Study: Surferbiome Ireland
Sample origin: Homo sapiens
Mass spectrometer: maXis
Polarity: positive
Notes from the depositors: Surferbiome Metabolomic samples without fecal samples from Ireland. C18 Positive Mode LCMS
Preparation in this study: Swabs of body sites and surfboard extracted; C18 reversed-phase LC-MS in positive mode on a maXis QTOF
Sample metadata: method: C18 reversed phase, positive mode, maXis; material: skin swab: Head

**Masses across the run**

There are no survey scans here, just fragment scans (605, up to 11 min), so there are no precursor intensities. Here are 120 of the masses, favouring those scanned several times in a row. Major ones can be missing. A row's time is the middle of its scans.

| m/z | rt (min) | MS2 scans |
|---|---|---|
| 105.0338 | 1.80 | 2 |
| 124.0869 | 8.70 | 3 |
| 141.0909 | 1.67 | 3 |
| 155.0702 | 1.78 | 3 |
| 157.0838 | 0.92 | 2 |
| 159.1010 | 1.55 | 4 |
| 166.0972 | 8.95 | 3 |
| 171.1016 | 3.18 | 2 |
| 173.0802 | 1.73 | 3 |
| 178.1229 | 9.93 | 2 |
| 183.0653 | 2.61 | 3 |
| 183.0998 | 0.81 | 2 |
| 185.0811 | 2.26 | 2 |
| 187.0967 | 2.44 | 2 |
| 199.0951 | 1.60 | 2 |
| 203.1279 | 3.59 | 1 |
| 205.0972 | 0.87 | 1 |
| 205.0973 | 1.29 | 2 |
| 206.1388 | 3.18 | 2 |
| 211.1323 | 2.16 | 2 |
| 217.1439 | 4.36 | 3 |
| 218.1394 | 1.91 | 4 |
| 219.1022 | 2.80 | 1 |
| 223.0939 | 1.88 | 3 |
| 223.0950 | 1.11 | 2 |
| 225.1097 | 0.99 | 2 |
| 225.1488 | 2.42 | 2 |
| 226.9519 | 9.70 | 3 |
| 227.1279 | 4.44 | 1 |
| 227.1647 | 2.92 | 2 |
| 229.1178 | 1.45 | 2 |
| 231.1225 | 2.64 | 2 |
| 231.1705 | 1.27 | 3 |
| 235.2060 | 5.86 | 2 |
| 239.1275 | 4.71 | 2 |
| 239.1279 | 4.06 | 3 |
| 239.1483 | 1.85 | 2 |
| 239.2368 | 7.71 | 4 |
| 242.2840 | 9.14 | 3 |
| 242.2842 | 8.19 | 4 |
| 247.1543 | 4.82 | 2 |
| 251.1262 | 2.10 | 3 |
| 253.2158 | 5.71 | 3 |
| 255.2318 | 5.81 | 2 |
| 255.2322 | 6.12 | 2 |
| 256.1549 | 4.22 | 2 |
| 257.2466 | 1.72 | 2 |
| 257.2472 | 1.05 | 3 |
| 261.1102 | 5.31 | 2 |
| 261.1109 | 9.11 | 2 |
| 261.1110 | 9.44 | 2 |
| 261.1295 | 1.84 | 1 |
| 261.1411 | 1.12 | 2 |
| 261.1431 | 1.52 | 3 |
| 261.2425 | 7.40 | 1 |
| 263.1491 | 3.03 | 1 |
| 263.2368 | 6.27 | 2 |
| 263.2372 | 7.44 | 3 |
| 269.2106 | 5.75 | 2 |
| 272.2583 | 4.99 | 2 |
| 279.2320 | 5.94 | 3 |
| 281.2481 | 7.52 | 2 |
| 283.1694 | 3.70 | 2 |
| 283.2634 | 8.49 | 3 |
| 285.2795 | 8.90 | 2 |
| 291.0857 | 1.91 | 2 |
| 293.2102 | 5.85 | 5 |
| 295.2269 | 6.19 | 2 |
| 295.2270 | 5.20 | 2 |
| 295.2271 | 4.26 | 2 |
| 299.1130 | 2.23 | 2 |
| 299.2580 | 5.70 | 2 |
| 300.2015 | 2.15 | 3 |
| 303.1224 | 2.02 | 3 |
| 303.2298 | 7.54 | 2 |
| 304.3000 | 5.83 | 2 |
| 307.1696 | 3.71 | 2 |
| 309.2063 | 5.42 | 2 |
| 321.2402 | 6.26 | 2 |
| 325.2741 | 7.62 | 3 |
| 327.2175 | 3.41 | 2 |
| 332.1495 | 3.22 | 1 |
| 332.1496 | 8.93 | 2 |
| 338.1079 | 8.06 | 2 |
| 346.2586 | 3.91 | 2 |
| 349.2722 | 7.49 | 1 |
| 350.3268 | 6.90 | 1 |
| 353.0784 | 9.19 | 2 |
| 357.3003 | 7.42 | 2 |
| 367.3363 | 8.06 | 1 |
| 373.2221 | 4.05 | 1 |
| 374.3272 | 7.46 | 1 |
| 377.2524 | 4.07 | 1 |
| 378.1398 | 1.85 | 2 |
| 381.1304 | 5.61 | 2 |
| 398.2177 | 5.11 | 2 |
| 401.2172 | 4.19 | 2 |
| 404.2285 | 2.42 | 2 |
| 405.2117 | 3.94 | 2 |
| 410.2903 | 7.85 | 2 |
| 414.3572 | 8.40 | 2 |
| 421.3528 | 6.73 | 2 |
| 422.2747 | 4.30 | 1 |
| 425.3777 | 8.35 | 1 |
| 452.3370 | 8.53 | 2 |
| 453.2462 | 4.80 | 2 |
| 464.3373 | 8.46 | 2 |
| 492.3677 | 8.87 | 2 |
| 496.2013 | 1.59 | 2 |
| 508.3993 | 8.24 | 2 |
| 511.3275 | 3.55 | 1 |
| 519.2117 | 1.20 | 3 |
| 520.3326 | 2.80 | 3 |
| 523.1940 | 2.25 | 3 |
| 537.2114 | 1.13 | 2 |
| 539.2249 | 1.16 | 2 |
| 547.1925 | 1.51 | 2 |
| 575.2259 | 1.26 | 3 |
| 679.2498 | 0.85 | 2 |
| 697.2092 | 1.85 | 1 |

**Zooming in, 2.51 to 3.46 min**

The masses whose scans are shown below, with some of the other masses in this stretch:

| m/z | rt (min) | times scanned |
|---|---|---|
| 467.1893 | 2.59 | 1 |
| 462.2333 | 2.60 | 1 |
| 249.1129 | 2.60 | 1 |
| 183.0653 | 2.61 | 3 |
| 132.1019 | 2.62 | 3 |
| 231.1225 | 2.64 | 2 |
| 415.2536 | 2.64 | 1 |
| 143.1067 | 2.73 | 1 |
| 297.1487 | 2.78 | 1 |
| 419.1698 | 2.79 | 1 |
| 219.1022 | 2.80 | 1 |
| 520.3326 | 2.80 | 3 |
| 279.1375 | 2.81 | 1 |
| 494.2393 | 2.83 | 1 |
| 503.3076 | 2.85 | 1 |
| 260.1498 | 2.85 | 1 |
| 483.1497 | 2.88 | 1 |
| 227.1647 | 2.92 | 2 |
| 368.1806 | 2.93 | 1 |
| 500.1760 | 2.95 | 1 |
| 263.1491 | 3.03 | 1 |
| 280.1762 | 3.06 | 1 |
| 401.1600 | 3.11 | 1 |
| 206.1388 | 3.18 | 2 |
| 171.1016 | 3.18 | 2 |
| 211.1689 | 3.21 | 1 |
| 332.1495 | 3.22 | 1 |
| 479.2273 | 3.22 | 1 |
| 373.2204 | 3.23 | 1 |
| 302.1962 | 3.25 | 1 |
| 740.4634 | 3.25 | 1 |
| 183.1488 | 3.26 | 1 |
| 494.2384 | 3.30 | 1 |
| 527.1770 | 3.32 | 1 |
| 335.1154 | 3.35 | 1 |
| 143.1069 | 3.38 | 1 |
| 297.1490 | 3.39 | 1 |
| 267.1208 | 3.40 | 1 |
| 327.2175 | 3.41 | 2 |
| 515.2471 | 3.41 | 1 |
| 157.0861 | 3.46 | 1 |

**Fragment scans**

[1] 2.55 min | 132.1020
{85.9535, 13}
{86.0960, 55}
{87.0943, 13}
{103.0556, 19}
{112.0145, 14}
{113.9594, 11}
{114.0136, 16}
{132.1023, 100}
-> The ion is C6H14NO2+. This scan alone may not settle the call.

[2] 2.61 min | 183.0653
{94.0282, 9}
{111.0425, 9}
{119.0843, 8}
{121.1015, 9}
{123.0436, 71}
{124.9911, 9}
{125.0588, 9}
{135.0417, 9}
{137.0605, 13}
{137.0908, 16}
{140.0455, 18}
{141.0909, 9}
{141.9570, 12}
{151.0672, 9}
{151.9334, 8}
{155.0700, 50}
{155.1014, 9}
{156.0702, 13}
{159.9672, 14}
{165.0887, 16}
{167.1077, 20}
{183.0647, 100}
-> Likely formula C9H10O4 ([M+H]+, ion C9H11O4+).

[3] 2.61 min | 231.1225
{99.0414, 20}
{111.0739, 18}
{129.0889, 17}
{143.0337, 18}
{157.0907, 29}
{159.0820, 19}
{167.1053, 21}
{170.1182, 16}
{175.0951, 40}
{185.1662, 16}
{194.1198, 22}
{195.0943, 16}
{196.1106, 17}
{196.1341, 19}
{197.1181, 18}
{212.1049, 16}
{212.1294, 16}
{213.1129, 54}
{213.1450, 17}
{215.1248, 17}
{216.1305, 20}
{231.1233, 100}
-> The ion is C11H19O5+. This scan alone may not settle the call. Some main peaks are unassigned, so the spectrum may be mixed.

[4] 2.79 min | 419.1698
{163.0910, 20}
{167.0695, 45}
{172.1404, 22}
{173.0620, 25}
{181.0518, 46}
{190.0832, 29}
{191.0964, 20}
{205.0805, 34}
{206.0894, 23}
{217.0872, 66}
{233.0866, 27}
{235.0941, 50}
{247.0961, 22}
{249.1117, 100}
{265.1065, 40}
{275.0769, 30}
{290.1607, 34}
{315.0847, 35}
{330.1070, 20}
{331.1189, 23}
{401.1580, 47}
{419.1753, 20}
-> [M+H]+ of C22H26O8; best candidate, uncertain: syringaresinol, COc1cc(C2OCC3C(c4cc(OC)c(O)c(OC)c4)OCC23)cc(OC)c1O.

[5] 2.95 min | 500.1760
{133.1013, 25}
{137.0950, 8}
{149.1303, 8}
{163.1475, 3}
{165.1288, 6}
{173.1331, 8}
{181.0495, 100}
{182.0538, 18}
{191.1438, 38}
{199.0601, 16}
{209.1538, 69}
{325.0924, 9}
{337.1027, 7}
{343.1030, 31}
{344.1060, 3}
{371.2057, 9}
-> Likely formula C22H26O12 ([M+NH4]+, ion C22H30NO12+). This scan alone may not settle the call. Confidence 0.88.
Annotated peaks: 133.1013: C10H13+ | 173.1331: C13H17+ | 181.0495: C9H9O4+ | 191.1438: C13H19O+ | 199.0601: C9H11O5+ | 209.1538: C13H21O2+ | 325.0924: C15H17O8+ (C7H13NO4 lost) | 343.1030: C15H19O9+ (C7H11NO3 lost)
Ranked candidates for C22H26O12 [M+NH4]+: 30% 4-Hydroxy-2-methoxyphenol 1-O-(6-O-syringoyl)glucoside, COc1cc(O)ccc1OC1OC(COC(=O)c2cc(OC)c(O)c(OC)c2)C(O)C(O)C1O | 13% COc1cc(OC2OC(COC(=O)c3cc(OC)c(O)c(OC)c3)C(O)C(O)C2O)ccc1O | 7% COc1ccc(OC2OC(COC(=O)c3cc(OC)c(O)c(OC)c3)C(O)C(O)C2O)c(O)c1 | 50% not listed

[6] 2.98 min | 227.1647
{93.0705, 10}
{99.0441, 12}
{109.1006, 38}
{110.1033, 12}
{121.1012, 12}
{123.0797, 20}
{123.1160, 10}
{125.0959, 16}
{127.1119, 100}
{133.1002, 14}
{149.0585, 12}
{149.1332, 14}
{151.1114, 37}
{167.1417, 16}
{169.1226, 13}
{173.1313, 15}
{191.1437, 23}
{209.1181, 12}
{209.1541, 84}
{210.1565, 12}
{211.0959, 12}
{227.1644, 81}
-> The ion is C13H23O3+. Confidence 1.00.
Annotated peaks: 93.0705: C7H9+ (C6H14O3 lost) | 99.0441: C5H7O2+ (C8H16O lost) | 109.1006: C8H13+ (C5H10O3 lost) | 121.1012: C9H13+ (C4H10O3 lost) | 123.0797: C8H11O+ (C5H12O2 lost) | 123.1160: C9H15+ (C4H8O3 lost) | 125.0959: C8H13O+ (C5H10O2 lost) | 127.1119: C8H15O+ (C5H8O2 lost) | 133.1002: C10H13+ | 149.1332: C11H17+ (C2H6O3 lost) | 151.1114: C10H15O+ (C3H8O2 lost) | 169.1226: C10H17O2+ (C3H6O lost) | 191.1437: C13H19O+ (2 H2O lost) | 209.1541: C13H21O2+ (H2O lost) | 227.1644: precursor

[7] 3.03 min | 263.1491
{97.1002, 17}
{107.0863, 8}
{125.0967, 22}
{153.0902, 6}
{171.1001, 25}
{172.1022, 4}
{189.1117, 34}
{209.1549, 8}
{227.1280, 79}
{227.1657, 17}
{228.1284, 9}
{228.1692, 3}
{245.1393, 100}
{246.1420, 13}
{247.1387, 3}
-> Likely formula C12H22O6 ([M+H]+, ion C12H23O6+). Confidence 0.98. Likely class: Hydroxy acids and derivatives.
Annotated peaks: 97.1002: C7H13+ (C5H10O6 lost) | 107.0863: C8H11+ | 125.0967: C8H13O+ (C4H10O5 lost) | 153.0902: C9H13O2+ | 189.1117: C9H17O4+ (C3H6O2 lost) | 227.1280: C12H19O4+ (2 H2O lost) | 245.1393: C12H21O5+ (H2O lost)

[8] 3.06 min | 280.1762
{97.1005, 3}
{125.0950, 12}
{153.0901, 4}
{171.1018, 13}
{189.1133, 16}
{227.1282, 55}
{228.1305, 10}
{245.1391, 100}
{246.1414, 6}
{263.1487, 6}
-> Elutes with scan 7, and the two masses fit one molecule, C12H22O6, as [M+H]+ there and [M+NH4]+ here. That would make the ion C12H26NO6+.
Annotated peaks: 171.1018: C9H15O3+ | 189.1133: C9H17O4+ (C3H9NO2 lost) | 227.1282: C12H19O4+ (2 H2O + NH3 lost) | 245.1391: C12H21O5+ (H2O + NH3 lost) | 263.1487: C12H23O6+ (NH3 lost)

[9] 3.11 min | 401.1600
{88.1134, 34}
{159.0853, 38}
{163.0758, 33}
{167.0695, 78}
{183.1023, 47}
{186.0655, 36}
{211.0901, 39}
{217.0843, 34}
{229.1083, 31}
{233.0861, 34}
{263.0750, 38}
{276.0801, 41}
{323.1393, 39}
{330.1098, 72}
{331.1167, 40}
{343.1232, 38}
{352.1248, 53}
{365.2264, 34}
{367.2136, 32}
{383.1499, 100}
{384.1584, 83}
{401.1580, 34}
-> The ion is C22H25O7+. This scan alone may not settle the call. Some main peaks are unassigned, so the spectrum may be mixed.

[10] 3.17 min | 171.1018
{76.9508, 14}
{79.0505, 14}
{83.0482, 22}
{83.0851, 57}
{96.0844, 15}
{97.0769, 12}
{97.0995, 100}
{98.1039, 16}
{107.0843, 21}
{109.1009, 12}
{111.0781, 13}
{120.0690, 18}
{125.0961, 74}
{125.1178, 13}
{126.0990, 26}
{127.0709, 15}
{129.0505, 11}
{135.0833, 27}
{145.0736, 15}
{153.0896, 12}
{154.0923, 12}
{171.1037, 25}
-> Likely formula C9H14O3 ([M+H]+, ion C9H15O3+). Some main peaks are unassigned, so the spectrum may be mixed.

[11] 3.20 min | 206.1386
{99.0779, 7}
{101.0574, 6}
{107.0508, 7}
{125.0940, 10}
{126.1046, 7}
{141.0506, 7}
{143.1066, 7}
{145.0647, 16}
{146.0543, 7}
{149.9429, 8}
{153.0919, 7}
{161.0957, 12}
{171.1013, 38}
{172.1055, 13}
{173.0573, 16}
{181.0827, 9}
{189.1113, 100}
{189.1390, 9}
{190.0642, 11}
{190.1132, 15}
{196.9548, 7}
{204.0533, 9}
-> The ion is C9H20NO4+. This scan alone may not settle the call. Confidence 0.98.
Annotated peaks: 143.1066: C8H15O2+ (CH5NO2 lost) | 153.0919: C9H13O2+ (2 H2O + NH3 lost) | 171.1013: C9H15O3+ (H2O + NH3 lost) | 189.1113: C9H17O4+ (NH3 lost)

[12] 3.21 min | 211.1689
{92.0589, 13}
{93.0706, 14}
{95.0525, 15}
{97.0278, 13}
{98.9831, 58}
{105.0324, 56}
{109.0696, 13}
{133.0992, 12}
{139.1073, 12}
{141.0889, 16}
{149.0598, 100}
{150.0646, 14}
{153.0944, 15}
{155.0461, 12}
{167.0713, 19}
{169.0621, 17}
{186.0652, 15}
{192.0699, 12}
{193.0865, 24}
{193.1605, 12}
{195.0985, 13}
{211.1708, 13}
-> Best ion formula, uncertain: C13H23O2+.

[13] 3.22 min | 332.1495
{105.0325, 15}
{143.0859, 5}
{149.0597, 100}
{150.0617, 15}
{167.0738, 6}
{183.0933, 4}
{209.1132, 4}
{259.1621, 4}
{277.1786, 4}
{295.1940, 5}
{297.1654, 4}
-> Best ion formula, uncertain: C18H22NO5+. Confidence 0.90.
Annotated peaks: 105.0325: C7H5O+ | 143.0859: C11H11+ (C7H11NO5 lost) | 149.0597: C9H9O2+ (C9H13NO3 lost)

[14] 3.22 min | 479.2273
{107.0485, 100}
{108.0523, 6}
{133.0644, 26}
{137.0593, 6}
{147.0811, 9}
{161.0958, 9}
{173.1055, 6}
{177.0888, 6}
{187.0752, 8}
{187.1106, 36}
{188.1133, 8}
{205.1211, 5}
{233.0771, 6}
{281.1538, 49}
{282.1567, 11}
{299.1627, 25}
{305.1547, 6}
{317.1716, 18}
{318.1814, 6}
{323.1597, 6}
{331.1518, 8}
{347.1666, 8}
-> Tentatively OCC1OC(OC(CCc2ccc(O)cc2)CC(O)CCc2ccc(O)cc2)C(O)C(O)C1O or a related isomer (C25H34O9, [M+H]+). Confidence 0.51. Likely class: Diarylheptanoids.
Annotated peaks: 107.0485: C7H7O+ | 133.0644: C9H9O+ | 137.0593: C8H9O2+ | 147.0811: C10H11O+ | 161.0958: C11H13O+ | 187.0752: C12H11O2+ | 187.1106: C13H15O+ | 205.1211: C13H17O2+ | 281.1538: C19H21O2+ (C6H14O7 lost) | 299.1627: C19H23O3+ (C6H12O6 lost)
Ranked candidates for C25H34O9 [M+H]+: 32% OCC1OC(OC(CCc2ccc(O)cc2)CC(O)CCc2ccc(O)cc2)C(O)C(O)C1O | 4% OCC1OC(OC(CCc2ccc(O)cc2)C(O)CCCc2ccc(O)cc2)C(O)C(O)C1O | 64% not listed

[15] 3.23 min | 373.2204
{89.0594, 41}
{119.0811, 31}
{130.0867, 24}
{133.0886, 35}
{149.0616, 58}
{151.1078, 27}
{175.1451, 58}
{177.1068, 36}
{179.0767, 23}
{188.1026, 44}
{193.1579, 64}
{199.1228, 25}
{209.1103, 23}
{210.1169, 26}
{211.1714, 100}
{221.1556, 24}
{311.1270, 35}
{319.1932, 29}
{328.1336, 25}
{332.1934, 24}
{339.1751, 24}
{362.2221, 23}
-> Best ion formula, uncertain: C19H33O7+. This scan alone may not settle the call. Some main peaks are unassigned, so the spectrum may be mixed.

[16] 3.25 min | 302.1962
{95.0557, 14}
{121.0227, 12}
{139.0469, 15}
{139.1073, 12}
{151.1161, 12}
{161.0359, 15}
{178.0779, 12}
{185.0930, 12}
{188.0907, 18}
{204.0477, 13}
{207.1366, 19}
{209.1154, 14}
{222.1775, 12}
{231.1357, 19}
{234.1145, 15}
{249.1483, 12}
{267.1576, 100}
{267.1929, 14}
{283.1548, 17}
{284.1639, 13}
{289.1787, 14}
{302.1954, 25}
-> Best ion formula, uncertain: C15H28NO5+. Some main peaks are unassigned, so the spectrum may be mixed.

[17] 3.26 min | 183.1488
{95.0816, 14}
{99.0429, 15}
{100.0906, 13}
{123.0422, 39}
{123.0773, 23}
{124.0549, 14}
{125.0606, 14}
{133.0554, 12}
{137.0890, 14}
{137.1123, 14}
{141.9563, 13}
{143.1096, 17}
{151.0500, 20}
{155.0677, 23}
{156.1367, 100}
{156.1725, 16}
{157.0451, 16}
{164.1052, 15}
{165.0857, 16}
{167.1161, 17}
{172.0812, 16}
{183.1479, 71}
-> Best ion formula, uncertain: C10H19N2O+. This spectrum alone may not be enough to confirm it. Some main peaks are unassigned, so the spectrum may be mixed.

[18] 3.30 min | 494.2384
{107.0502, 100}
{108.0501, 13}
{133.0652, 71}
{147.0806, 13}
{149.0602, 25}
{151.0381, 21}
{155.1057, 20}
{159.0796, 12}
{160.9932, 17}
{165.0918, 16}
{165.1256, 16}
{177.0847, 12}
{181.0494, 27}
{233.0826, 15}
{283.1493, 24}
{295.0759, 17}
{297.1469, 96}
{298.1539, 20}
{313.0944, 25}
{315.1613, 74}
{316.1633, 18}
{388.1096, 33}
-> The ion is C25H36NO9+. Confidence 0.98.
Annotated peaks: 133.0652: C9H9O+ | 147.0806: C10H11O+ | 149.0602: C9H9O2+ | 151.0381: C8H7O3+ | 155.1057: C9H15O2+ | 159.0796: C11H11O+ | 165.0918: C10H13O2+ | 181.0494: C9H9O4+ | 233.0826: C16H11NO+• | 283.1493: C22H19+ | 297.1469: C19H21O3+ (C6H15NO6 lost) | 315.1613: C22H21NO+•

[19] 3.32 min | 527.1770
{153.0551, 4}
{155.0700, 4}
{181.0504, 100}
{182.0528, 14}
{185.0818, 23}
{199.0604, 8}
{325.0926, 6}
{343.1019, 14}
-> Tentatively COc1cc(C(=O)OCC2OC(Oc3cc(OC)c(OC)c(OC)c3)C(O)C(O)C2O)cc(OC)c1O or a related isomer (C24H30O13, [M+H]+). Confidence 0.53. Likely class: Tannins.
Annotated peaks: 155.0700: C8H11O3+ | 181.0504: C9H9O4+ | 185.0818: C9H13O4+ | 199.0604: C9H11O5+ | 325.0926: C15H17O8+ | 343.1019: C15H19O9+ (C9H12O4 lost)
Ranked candidates for C24H30O13 [M+H]+: 12% COc1cc(C(=O)OCC2OC(Oc3cc(OC)c(OC)c(OC)c3)C(O)C(O)C2O)cc(OC)c1O | 4% COc1cc(OC)c(OC2OC(COC(=O)c3cc(OC)c(O)c(OC)c3)C(O)C(O)C2O)c(OC)c1 (in silico) | 84% not listed

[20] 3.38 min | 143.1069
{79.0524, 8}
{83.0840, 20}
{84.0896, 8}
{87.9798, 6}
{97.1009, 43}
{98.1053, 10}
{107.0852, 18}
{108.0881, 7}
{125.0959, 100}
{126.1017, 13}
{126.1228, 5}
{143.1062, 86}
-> Likely formula C8H14O2 ([M+H]+, ion C8H15O2+). This scan alone may not settle the call. Confidence 0.92.
Annotated peaks: 97.1009: C7H13+ (CH2O2 lost) | 107.0852: C8H11+ (2 H2O lost) | 125.0959: C8H13O+ (H2O lost) | 143.1062: precursor
Ranked candidates for C8H14O2 [M+H]+: 9% gamma-Octanolactone, CCCCC1CCC(=O)O1 | 4% 3,6-Octanedione, CCC(=O)CCC(=O)CC | 3% 6-methylheptane-2,5-dione, CC(=O)CCC(=O)C(C)C | 3% 3-methylheptane-2,6-dione, CC(=O)CCC(C)C(C)=O | 3% 2,5-Octanedione, CCCC(=O)CCC(C)=O | 78% not listed

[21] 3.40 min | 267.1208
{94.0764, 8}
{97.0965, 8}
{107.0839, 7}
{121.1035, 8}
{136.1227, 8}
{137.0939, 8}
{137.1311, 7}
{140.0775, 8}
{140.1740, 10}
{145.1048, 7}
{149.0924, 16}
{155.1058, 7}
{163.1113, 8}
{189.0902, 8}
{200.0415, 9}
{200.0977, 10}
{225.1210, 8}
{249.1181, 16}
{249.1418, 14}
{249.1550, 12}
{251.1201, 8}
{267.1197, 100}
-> Best ion formula, uncertain: C12H20NaO5+. This ion alone may not settle the call.

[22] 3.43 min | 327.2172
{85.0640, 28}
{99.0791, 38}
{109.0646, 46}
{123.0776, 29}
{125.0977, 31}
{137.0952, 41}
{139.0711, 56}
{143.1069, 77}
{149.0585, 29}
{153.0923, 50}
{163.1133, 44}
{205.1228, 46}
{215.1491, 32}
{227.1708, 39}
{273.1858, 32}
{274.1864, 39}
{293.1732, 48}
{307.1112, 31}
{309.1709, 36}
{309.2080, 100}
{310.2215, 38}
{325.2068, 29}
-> The ion is C18H31O5+. Some main peaks are unassigned, so the spectrum may be mixed.

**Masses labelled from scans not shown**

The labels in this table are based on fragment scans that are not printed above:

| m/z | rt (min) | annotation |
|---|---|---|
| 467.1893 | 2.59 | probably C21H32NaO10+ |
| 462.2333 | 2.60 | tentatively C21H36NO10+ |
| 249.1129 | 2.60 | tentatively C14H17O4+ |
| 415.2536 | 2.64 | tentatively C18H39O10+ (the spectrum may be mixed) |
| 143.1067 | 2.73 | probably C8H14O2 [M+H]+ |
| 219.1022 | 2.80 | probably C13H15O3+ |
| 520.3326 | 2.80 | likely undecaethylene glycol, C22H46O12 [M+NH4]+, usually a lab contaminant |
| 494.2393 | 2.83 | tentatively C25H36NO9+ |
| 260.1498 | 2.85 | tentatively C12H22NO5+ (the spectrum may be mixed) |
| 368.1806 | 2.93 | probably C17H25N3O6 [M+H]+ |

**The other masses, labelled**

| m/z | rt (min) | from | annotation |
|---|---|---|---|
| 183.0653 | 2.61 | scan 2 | probably C9H10O4 [M+H]+ |
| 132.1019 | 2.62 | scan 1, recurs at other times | probably C6H14NO2+ (perhaps background, or a peak's tail) |
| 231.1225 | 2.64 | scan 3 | probably C11H19O5+ (the spectrum may be mixed) |
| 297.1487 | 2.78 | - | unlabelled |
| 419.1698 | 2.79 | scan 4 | tentatively syringaresinol, C22H26O8 [M+H]+ |
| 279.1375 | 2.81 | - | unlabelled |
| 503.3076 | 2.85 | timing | probably [M+H]+ of the molecule that gives 520.3326 (likely undecaethylene glycol), usually a lab contaminant |
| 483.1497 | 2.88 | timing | probably [M+H]+ of the molecule that gives 500.1760 (C22H26O12) |
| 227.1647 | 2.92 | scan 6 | C13H23O3+ |
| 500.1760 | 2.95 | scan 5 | probably C22H26O12 [M+NH4]+ |
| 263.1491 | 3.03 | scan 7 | probably C12H22O6 [M+H]+ |
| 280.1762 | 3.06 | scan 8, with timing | probably [M+NH4]+ of the molecule that gives 263.1491 (C12H22O6) |
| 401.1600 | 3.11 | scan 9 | probably C22H25O7+ (the spectrum may be mixed) |
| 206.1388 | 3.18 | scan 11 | probably C9H20NO4+ |
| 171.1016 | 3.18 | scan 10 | probably C9H14O3 [M+H]+ (the spectrum may be mixed) |
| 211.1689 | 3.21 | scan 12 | tentatively C13H23O2+ |
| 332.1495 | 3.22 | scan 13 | tentatively C18H22NO5+ |
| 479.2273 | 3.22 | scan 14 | tentatively OCC1OC(OC(CCc2ccc(O)cc2)CC(O)CCc2ccc(O)cc2)C(O)C(O)C1O or an isomer, C25H34O9 [M+H]+ |
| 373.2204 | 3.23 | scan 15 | tentatively C19H33O7+ (the spectrum may be mixed) |
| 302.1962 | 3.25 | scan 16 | tentatively C15H28NO5+ (the spectrum may be mixed) |
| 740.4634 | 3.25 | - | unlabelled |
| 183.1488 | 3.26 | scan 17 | tentatively C10H19N2O+ (the spectrum may be mixed) |
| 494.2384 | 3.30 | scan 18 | C25H36NO9+ |
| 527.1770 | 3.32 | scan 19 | tentatively COc1cc(C(=O)OCC2OC(Oc3cc(OC)c(OC)c(OC)c3)C(O)C(O)C2O)cc(OC)c1O or an isomer, C24H30O13 [M+H]+ |
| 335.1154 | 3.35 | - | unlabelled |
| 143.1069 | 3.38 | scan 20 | probably C8H14O2 [M+H]+ |
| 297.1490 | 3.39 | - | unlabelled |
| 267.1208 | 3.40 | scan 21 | tentatively C12H20NaO5+ |
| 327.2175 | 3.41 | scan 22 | probably C18H31O5+ (the spectrum may be mixed) |
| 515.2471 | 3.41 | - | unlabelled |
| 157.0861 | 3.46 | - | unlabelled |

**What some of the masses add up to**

- At 2.80 min, 2 masses probably come from one molecule, likely undecaethylene glycol (C22H46O12), usually a lab contaminant: 520.3326 [M+NH4]+ and 503.3076 [M+H]+.
- At 2.95 min, 2 masses probably come from one molecule, C22H26O12: 500.1760 [M+NH4]+ and 483.1497 [M+H]+.
- At 3.03 min, 2 masses probably come from one molecule, C12H22O6: 263.1491 [M+H]+ and 280.1762 [M+NH4]+.